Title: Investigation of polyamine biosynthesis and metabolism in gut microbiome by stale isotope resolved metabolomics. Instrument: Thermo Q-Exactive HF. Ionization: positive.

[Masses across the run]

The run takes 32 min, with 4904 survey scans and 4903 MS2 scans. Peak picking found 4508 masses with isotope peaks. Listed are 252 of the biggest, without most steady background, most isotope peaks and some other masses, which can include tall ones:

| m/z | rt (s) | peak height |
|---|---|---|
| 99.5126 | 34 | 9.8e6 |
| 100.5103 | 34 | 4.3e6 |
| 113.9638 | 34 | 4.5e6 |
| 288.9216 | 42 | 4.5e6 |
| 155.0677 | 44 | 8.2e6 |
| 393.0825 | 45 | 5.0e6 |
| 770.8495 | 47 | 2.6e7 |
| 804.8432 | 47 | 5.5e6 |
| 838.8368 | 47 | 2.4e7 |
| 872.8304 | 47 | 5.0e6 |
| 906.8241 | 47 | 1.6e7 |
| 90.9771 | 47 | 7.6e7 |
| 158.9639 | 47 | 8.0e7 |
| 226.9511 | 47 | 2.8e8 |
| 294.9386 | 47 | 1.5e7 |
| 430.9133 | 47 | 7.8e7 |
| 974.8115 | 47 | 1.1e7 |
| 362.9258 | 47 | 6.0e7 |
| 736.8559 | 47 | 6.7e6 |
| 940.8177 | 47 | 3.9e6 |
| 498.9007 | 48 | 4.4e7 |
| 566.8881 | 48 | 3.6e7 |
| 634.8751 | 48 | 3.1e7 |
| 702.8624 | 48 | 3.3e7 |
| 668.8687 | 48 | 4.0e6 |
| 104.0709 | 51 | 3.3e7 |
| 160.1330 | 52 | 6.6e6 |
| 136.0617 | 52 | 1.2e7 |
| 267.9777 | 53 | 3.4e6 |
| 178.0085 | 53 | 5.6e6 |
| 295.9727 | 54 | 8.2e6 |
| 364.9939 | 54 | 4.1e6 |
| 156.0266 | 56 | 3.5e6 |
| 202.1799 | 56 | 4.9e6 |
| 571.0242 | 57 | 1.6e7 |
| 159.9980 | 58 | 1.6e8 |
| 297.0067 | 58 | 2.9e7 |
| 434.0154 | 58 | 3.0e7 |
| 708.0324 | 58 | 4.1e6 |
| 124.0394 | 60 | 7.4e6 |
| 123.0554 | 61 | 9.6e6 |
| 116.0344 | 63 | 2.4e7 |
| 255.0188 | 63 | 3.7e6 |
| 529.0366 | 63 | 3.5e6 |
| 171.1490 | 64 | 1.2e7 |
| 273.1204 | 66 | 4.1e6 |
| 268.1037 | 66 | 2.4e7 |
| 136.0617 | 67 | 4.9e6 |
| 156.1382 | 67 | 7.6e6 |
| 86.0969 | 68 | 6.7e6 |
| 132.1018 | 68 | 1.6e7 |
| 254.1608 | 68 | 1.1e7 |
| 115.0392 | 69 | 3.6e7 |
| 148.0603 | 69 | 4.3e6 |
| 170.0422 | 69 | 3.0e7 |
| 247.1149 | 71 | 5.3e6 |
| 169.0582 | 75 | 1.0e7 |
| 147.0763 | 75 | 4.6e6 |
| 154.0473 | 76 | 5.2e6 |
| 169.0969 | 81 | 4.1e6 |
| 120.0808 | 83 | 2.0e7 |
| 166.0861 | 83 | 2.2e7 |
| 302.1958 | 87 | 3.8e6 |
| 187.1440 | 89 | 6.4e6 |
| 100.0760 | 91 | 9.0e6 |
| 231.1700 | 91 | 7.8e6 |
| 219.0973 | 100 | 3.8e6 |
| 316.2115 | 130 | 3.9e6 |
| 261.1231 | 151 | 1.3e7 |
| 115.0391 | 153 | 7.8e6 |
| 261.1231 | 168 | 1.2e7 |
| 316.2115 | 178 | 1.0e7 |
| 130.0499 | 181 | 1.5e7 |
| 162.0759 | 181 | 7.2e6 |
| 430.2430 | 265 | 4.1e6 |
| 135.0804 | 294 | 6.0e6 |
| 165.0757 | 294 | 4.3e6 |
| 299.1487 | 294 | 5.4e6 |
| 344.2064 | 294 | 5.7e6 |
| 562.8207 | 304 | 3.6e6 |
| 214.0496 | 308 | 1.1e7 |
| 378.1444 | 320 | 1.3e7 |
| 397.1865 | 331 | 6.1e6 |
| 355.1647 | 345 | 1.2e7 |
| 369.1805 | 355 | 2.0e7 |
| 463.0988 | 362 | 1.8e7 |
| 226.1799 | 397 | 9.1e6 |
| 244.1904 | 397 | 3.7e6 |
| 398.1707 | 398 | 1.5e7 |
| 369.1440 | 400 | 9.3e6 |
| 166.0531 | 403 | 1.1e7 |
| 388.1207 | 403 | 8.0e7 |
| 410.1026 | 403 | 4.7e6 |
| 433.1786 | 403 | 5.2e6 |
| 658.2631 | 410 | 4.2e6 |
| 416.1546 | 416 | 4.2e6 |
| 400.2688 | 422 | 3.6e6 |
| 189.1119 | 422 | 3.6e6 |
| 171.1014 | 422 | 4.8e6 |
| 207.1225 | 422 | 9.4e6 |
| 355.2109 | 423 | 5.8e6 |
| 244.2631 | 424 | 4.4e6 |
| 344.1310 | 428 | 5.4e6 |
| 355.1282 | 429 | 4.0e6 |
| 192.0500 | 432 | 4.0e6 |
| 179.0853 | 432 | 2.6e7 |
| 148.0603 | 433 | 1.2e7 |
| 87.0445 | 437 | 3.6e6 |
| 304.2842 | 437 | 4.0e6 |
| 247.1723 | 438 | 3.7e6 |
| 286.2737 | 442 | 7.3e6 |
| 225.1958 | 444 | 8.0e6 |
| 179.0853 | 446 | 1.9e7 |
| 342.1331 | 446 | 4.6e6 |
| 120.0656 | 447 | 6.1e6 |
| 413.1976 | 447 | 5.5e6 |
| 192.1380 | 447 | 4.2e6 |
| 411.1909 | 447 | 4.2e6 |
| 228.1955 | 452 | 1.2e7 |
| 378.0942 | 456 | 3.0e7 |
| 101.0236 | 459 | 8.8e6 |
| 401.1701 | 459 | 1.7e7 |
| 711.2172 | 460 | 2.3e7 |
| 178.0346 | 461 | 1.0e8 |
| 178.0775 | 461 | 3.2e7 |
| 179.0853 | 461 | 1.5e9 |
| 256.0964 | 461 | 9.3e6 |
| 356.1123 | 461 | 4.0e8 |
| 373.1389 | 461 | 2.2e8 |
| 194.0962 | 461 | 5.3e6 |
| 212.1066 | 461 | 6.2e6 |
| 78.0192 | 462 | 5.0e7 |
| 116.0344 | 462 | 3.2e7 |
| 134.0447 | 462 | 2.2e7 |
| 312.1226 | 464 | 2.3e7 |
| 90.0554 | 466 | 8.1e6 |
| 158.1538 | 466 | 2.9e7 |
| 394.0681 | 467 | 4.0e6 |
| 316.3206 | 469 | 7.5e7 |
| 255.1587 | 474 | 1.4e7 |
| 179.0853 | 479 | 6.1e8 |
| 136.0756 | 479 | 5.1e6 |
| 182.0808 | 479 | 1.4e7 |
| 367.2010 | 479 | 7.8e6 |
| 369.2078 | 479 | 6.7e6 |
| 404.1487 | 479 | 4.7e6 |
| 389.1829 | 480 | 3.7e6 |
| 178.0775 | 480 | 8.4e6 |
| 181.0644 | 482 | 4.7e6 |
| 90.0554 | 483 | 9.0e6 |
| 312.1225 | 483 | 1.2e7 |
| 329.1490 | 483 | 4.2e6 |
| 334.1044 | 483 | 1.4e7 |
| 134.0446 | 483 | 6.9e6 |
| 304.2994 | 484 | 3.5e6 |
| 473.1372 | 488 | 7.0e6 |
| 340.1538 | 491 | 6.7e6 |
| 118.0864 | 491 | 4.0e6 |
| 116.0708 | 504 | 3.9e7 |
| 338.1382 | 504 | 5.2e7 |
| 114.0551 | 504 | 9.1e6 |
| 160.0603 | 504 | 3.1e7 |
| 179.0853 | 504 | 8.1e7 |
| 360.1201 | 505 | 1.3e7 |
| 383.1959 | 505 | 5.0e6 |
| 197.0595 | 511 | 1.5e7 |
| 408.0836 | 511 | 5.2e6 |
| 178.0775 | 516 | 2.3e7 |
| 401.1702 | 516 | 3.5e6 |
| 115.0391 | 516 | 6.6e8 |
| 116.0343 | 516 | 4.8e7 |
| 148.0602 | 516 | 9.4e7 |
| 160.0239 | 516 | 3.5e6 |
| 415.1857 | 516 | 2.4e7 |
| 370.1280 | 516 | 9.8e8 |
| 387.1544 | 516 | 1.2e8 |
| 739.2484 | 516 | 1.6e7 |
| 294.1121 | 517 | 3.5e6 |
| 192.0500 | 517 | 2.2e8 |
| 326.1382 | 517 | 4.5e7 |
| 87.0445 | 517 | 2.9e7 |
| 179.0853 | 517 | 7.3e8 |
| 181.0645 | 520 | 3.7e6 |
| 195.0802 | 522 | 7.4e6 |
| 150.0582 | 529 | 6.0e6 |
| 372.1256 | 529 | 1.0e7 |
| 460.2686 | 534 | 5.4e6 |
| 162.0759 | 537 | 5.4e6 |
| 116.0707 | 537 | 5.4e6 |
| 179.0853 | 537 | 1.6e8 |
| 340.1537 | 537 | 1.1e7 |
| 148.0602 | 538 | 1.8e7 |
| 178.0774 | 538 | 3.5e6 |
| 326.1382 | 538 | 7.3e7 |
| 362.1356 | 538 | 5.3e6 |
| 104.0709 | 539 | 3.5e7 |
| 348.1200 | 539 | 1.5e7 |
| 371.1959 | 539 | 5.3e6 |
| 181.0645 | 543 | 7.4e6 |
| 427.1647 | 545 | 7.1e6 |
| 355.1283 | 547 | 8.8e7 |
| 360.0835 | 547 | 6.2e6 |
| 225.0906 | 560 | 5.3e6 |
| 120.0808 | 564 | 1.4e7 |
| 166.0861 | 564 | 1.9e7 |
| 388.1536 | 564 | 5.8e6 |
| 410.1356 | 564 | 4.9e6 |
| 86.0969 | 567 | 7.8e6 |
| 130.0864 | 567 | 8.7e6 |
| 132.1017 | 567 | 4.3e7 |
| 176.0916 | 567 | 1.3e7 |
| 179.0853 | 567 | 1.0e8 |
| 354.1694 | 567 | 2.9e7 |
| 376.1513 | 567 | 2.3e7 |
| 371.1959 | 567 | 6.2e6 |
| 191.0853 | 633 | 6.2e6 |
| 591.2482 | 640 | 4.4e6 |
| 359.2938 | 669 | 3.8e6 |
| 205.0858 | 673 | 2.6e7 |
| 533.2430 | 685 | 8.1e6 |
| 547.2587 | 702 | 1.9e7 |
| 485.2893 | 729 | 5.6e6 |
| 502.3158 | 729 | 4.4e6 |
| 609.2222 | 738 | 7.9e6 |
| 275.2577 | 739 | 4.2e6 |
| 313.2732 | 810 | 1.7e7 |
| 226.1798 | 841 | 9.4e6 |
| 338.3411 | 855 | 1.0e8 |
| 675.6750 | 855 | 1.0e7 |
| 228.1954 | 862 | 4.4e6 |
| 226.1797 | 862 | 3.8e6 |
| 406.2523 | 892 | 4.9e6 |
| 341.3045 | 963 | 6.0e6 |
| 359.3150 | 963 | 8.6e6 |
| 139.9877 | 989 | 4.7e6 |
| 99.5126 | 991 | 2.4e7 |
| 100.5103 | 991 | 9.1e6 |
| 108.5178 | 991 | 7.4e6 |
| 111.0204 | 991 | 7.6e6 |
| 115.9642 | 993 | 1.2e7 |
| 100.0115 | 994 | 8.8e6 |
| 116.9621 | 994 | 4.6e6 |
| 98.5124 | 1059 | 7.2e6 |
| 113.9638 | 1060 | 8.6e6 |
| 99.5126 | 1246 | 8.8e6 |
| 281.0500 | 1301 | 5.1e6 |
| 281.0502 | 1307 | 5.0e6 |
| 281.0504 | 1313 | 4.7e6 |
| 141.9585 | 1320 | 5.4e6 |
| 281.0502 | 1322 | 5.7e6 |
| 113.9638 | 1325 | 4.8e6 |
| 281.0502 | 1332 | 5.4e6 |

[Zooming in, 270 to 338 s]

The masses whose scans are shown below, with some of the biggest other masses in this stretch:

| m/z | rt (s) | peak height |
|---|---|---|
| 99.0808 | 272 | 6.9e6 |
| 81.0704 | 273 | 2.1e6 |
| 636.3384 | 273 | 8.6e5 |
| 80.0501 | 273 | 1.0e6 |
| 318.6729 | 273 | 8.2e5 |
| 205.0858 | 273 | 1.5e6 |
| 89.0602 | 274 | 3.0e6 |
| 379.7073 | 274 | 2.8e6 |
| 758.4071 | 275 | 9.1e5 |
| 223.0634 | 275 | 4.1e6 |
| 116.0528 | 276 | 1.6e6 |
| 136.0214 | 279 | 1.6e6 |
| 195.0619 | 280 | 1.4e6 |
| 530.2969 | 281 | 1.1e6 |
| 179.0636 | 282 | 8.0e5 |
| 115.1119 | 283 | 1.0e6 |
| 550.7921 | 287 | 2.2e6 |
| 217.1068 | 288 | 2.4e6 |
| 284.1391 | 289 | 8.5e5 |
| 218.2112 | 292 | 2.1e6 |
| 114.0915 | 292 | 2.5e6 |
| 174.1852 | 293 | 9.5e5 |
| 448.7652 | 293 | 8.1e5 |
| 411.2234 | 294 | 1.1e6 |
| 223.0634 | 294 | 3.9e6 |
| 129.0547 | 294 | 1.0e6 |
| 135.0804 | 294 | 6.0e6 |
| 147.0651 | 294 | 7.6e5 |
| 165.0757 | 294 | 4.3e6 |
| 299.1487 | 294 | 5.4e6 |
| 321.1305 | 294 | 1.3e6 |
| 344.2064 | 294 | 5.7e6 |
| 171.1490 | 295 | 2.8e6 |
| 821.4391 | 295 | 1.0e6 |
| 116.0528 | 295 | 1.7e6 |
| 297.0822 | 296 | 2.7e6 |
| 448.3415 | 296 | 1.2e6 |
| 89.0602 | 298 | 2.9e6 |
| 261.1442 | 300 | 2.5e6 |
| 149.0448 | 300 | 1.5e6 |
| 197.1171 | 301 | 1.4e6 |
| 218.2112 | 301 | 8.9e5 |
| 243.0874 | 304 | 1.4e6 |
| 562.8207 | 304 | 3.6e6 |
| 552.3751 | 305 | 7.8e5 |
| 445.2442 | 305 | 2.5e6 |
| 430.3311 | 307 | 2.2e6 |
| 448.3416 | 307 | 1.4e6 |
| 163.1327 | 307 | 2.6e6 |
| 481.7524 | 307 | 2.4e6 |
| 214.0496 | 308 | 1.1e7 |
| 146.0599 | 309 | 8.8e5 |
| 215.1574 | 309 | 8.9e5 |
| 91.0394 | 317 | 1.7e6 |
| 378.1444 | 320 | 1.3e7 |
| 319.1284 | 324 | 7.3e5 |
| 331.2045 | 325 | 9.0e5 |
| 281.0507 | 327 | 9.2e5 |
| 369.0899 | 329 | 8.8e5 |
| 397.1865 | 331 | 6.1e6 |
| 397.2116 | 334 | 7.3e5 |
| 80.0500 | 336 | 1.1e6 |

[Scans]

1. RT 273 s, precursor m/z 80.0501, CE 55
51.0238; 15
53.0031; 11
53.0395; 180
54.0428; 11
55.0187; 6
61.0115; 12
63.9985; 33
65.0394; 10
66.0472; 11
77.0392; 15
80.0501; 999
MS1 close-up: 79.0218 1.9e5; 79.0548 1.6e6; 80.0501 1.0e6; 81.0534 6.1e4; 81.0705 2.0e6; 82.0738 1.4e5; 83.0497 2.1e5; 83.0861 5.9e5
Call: Precursor loses HCN to 53.0395.

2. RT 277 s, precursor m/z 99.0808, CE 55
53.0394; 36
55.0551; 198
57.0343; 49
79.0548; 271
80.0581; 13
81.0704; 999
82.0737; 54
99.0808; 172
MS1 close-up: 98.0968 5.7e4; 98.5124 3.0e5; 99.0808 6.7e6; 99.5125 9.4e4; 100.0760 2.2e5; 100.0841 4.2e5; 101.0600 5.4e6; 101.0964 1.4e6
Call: Ion C6H11O+, likely [M+H]+ of C6H10O; structure open.
Possible structures for C6H10O [M+H]+ (probability): Cyclohexanone, O=C1CCCCC1, p=0.25; 3-methylcyclopentanone, CC1CCC(=O)C1, p=0.08; 4-hexen-3-one, CC=CC(=O)CC, p=0.07; other, p=0.60

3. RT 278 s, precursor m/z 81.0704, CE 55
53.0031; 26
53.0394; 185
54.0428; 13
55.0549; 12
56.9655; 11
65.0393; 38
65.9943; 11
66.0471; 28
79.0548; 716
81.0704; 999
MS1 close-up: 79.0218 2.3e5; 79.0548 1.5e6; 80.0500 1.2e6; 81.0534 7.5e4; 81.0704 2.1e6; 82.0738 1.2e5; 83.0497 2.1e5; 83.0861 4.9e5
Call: Precursor loses C2H4 to 53.0394. Low-mass fragments fit 79.0548 C6H7+.

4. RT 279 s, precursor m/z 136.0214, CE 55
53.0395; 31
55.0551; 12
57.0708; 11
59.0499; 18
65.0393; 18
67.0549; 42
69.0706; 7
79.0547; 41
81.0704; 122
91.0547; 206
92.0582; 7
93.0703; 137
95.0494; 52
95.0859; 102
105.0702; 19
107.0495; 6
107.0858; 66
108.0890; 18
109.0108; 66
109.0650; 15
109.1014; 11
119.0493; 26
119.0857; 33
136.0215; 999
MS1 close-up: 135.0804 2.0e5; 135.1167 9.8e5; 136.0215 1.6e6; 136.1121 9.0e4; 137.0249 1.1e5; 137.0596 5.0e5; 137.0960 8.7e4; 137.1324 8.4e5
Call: Ion formula probably C7H6NS+.

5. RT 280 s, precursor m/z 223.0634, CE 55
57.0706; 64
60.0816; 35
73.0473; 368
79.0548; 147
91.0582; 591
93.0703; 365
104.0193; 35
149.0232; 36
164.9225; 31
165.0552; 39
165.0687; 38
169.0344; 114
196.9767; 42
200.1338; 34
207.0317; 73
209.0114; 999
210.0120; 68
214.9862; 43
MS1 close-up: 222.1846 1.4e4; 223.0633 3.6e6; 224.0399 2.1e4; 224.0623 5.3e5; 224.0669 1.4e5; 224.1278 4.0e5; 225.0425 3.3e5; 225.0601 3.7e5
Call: Low-mass fragments fit 93.0703 C7H9+, 79.0548 C6H7+.

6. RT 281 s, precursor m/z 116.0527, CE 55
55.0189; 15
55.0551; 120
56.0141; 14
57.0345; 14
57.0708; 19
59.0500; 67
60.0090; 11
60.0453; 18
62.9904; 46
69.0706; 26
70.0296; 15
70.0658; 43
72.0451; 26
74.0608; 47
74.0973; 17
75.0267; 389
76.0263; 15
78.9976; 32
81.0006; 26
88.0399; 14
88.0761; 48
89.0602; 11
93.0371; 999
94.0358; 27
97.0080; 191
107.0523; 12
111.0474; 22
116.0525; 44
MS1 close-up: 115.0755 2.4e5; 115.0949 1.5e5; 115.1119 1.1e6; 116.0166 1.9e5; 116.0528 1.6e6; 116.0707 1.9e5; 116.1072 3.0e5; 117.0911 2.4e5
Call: Ion formula probably C5H10NS+. Some main peaks are unassigned, so the spectrum may be mixed.

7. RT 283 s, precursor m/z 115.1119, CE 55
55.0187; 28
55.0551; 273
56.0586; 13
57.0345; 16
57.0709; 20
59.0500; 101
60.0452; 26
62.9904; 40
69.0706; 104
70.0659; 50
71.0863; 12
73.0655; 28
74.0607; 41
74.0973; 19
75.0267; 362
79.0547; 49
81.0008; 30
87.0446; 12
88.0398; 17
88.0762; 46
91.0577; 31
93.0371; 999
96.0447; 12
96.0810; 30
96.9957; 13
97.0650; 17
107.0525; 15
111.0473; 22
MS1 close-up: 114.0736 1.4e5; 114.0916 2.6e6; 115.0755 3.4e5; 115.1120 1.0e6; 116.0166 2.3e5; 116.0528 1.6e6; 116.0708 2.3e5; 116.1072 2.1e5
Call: Ion C7H15O+, likely [M+H]+ of C7H14O; structure open. Some main peaks are unassigned, so the spectrum may be mixed.

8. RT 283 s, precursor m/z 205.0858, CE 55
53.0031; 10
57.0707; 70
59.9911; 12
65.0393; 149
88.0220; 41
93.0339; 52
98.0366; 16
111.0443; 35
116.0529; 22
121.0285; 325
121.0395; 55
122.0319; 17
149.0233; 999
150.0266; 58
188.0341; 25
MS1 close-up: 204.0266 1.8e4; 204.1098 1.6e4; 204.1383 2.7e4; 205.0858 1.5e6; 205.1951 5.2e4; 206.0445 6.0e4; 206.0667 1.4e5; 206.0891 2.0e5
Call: [M+H-H2O]+ of C12H14O4; probably Monobutyl phthalate, CCCCOC(=O)c1ccccc1C(=O)O or a near isomer. Class: Benzene and substituted derivatives.
Possible structures for C12H14O4 [M+H-H2O]+ (probability): Monobutyl phthalate, CCCCOC(=O)c1ccccc1C(=O)O, p=0.35; other, p=0.65

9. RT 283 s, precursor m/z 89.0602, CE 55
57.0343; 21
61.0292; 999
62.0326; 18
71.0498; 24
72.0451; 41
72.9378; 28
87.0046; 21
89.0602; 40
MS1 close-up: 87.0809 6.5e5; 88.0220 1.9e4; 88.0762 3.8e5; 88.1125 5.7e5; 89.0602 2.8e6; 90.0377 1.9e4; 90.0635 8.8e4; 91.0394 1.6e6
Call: Ion C4H9O2+, likely [M+H]+ of C4H8O2; structure open.
Possible structures for C4H8O2 [M+H]+ (probability): Ethyl acetate, CCOC(C)=O, p=0.41; 2-methoxy-3-methyloxirane, COC1OC1C, p=0.05; 2-methyloxetan-2-ol, CC1(O)CCO1, p=0.04; other, p=0.50

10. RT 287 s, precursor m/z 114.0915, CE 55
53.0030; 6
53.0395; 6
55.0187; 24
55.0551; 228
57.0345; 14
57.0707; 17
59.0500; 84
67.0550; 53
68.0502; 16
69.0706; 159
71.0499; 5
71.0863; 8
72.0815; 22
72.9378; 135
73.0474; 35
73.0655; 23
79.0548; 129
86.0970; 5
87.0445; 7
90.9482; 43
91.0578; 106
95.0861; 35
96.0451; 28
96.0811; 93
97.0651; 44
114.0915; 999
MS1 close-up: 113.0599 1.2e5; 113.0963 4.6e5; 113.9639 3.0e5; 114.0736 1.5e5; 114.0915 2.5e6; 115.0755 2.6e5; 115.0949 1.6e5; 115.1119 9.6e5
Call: Ion C6H12NO+, likely [M+H]+ of C6H11NO; structure open.
Possible structures for C6H11NO [M+H]+ (probability): Caprolactam, OC1=NCCCCC1, p=0.42; other, p=0.58

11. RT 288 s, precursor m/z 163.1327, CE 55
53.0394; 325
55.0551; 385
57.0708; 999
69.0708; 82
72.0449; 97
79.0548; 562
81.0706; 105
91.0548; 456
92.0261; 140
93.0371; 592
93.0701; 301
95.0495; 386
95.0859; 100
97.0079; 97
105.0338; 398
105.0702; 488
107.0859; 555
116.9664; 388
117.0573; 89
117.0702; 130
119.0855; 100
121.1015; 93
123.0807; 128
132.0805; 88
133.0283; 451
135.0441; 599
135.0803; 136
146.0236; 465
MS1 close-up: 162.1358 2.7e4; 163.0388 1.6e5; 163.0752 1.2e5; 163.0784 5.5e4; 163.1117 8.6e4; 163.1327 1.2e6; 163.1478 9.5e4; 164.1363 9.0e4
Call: Ion C8H19O3+, likely [M+H]+ of C8H18O3; structure open. Some main peaks are unassigned, so the spectrum may be mixed.

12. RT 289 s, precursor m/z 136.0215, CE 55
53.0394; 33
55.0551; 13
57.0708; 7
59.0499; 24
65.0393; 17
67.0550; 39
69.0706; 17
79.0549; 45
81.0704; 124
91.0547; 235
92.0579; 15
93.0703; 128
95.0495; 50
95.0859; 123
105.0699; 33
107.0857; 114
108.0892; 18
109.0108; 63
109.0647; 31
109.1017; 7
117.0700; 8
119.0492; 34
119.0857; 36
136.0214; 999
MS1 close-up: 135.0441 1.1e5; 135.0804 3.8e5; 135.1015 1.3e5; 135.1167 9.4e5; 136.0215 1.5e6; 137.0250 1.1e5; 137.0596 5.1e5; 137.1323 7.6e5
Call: Ion formula probably C7H6NS+.

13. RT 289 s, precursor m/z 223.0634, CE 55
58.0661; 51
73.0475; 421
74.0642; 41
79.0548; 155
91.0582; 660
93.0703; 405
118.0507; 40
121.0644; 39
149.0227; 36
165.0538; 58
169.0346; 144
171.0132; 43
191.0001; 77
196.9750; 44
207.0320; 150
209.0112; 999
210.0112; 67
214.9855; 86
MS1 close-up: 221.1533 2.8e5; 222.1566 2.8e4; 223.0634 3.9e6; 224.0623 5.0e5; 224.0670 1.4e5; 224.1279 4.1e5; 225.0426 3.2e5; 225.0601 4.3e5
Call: Low-mass fragments fit 93.0703 C7H9+, 79.0548 C6H7+.

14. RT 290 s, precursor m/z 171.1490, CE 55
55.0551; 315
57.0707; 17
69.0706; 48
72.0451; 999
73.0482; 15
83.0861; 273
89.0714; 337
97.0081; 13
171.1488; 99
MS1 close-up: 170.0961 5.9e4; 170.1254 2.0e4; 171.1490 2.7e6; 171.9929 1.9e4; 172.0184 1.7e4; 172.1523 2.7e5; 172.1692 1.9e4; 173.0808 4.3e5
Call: Ion C9H19N2O+, likely [M+H]+ of C9H18N2O; structure open.
Possible structures for C9H18N2O [M+H]+ (probability): 3-Cyclohexyl-1,1-dimethylurea, CN(C)C(=O)NC1CCCCC1, p=0.27; other, p=0.73

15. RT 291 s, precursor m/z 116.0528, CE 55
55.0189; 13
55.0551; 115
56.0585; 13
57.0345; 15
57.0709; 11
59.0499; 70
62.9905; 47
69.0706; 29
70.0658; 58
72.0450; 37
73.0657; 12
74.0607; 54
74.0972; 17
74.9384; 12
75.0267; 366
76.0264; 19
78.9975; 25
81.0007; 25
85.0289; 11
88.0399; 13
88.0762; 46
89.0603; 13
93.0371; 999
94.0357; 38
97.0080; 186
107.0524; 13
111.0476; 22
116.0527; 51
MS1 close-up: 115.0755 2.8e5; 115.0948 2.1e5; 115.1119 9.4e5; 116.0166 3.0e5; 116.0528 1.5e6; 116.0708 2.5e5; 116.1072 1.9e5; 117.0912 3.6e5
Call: Ion formula probably C5H10NS+. Some main peaks are unassigned, so the spectrum may be mixed.

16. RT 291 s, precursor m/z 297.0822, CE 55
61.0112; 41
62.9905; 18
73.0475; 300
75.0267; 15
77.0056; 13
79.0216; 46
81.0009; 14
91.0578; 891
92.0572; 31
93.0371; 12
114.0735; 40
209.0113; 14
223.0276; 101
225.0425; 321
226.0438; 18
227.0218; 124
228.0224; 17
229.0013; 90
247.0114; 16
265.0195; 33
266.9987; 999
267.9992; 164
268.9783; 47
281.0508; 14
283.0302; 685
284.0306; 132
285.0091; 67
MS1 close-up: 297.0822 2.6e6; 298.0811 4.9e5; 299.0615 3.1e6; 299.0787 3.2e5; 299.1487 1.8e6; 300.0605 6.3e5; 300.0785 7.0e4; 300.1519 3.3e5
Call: Likely siloxane background ion.

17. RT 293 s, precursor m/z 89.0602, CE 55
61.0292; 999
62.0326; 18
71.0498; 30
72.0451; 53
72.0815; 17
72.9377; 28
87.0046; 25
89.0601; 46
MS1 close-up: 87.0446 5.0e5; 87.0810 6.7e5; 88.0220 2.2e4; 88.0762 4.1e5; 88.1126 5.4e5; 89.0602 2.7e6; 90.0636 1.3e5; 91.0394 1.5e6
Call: Ion C4H9O2+, likely [M+H]+ of C4H8O2; structure open.
Possible structures for C4H8O2 [M+H]+ (probability): Ethyl acetate, CCOC(C)=O, p=0.41; 2-methoxy-3-methyloxirane, COC1OC1C, p=0.05; 2-methyloxetan-2-ol, CC1(O)CCO1, p=0.04; other, p=0.50

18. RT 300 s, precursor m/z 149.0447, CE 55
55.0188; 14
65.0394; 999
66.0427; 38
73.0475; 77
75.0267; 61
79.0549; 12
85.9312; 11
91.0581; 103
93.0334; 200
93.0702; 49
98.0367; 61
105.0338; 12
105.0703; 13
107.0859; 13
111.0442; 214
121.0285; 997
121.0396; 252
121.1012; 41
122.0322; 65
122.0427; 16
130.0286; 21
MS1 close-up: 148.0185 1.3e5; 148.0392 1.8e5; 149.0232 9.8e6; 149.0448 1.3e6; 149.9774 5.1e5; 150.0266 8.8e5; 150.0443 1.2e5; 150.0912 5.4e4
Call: Low-mass fragments fit 121.0396 C6H5N2O+, 111.0442 C6H7O2+. The spectrum may be mixed.

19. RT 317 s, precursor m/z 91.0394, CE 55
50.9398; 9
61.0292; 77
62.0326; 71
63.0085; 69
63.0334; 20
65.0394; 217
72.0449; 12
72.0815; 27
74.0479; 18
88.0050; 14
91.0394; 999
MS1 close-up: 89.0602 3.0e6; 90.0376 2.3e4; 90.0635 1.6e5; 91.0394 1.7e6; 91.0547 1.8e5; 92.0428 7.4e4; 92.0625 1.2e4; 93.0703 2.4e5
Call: Precursor loses C2H4 to 63.0085, CH2O to 61.0292.

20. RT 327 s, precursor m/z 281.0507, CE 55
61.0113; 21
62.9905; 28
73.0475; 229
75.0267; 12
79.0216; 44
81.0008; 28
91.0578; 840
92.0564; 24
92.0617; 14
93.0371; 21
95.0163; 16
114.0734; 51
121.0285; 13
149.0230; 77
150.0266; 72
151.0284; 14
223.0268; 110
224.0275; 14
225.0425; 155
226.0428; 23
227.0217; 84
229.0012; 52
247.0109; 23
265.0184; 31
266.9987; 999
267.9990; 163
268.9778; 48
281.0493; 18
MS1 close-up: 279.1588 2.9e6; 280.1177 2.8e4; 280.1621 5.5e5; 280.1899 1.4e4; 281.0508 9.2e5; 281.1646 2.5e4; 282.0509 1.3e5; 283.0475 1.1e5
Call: Likely siloxane background ion.

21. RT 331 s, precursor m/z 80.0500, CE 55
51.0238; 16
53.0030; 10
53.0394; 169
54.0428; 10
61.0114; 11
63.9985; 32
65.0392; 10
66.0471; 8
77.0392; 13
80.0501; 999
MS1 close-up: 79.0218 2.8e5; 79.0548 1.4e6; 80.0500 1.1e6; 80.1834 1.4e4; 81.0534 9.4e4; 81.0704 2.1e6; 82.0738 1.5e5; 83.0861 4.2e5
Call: Precursor loses HCN to 53.0394.

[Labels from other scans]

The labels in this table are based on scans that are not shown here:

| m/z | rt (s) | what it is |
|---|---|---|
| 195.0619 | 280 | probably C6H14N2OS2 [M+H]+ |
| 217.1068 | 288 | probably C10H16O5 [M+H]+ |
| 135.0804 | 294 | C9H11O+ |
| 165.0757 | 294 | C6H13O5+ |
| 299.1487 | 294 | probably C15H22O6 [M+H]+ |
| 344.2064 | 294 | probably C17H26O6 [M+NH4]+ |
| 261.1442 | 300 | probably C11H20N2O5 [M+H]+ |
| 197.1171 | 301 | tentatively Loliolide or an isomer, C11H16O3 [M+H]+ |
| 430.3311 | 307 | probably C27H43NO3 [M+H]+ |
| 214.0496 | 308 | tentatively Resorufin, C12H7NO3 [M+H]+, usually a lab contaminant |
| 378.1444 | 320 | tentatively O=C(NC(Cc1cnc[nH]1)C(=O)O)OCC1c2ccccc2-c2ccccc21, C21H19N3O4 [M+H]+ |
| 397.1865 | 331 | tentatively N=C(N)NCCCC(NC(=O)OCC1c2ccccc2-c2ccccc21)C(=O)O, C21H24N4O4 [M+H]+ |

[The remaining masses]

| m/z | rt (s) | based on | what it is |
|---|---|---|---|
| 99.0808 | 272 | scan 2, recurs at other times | probably C6H10O [M+H]+ (perhaps background, or a peak's tail) |
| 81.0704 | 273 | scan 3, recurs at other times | unknown (perhaps background, or a peak's tail) |
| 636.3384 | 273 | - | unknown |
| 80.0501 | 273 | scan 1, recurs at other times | unknown (perhaps background, or a peak's tail) |
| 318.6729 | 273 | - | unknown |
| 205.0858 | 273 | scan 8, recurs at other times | likely Monobutyl phthalate or an isomer, C12H14O4 [M+H-H2O]+, usually a lab contaminant (perhaps background, or a peak's tail) |
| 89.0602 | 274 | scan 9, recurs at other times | probably C4H8O2 [M+H]+ (perhaps background, or a peak's tail) |
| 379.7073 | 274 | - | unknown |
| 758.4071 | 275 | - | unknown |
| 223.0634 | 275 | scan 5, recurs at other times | unknown (perhaps background, or a peak's tail) |
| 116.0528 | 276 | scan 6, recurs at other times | tentatively C5H10NS+ (the spectrum may be mixed) (perhaps background, or a peak's tail) |
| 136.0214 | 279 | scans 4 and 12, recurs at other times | tentatively C7H6NS+ (perhaps background, or a peak's tail) |
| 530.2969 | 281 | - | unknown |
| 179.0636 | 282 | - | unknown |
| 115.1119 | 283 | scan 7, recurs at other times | probably C7H14O [M+H]+ (the spectrum may be mixed) (perhaps background, or a peak's tail) |
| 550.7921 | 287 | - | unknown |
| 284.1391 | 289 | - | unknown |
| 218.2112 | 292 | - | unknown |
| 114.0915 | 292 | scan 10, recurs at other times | probably C6H11NO [M+H]+ (perhaps background, or a peak's tail) |
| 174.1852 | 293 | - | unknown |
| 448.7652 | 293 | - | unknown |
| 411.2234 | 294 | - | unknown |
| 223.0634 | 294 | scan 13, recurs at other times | unknown (perhaps background, or a peak's tail) |
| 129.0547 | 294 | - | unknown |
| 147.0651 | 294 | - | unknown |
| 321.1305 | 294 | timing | probably [M+Na]+ of the molecule that gives 299.1487 (C15H22O6) |
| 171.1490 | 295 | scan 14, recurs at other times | probably C9H18N2O [M+H]+ (perhaps background, or a peak's tail) |
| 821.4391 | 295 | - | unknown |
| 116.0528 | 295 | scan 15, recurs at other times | tentatively C5H10NS+ (the spectrum may be mixed) (perhaps background, or a peak's tail) |
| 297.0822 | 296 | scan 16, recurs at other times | probably a siloxane background ion (perhaps background, or a peak's tail) |
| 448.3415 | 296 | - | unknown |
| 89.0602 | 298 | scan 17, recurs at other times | probably C4H8O2 [M+H]+ (perhaps background, or a peak's tail) |
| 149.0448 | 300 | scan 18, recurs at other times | unknown (perhaps background, or a peak's tail) |
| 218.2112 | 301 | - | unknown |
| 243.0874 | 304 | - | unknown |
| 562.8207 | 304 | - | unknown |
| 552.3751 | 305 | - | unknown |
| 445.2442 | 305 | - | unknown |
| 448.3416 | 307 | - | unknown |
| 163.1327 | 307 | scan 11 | probably C8H18O3 [M+H]+ (the spectrum may be mixed) |
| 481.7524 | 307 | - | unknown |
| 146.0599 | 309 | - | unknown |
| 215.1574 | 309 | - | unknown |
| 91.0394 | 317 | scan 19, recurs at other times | unknown (perhaps background, or a peak's tail) |
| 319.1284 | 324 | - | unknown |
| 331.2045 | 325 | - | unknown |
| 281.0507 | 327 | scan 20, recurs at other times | probably a siloxane background ion (perhaps background, or a peak's tail) |
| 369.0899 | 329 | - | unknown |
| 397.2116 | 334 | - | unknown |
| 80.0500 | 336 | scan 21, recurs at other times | unknown (perhaps background, or a peak's tail) |

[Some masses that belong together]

- At 294 s, 2 masses probably come from one molecule, C15H22O6: 299.1487 [M+H]+ and 321.1305 [M+Na]+.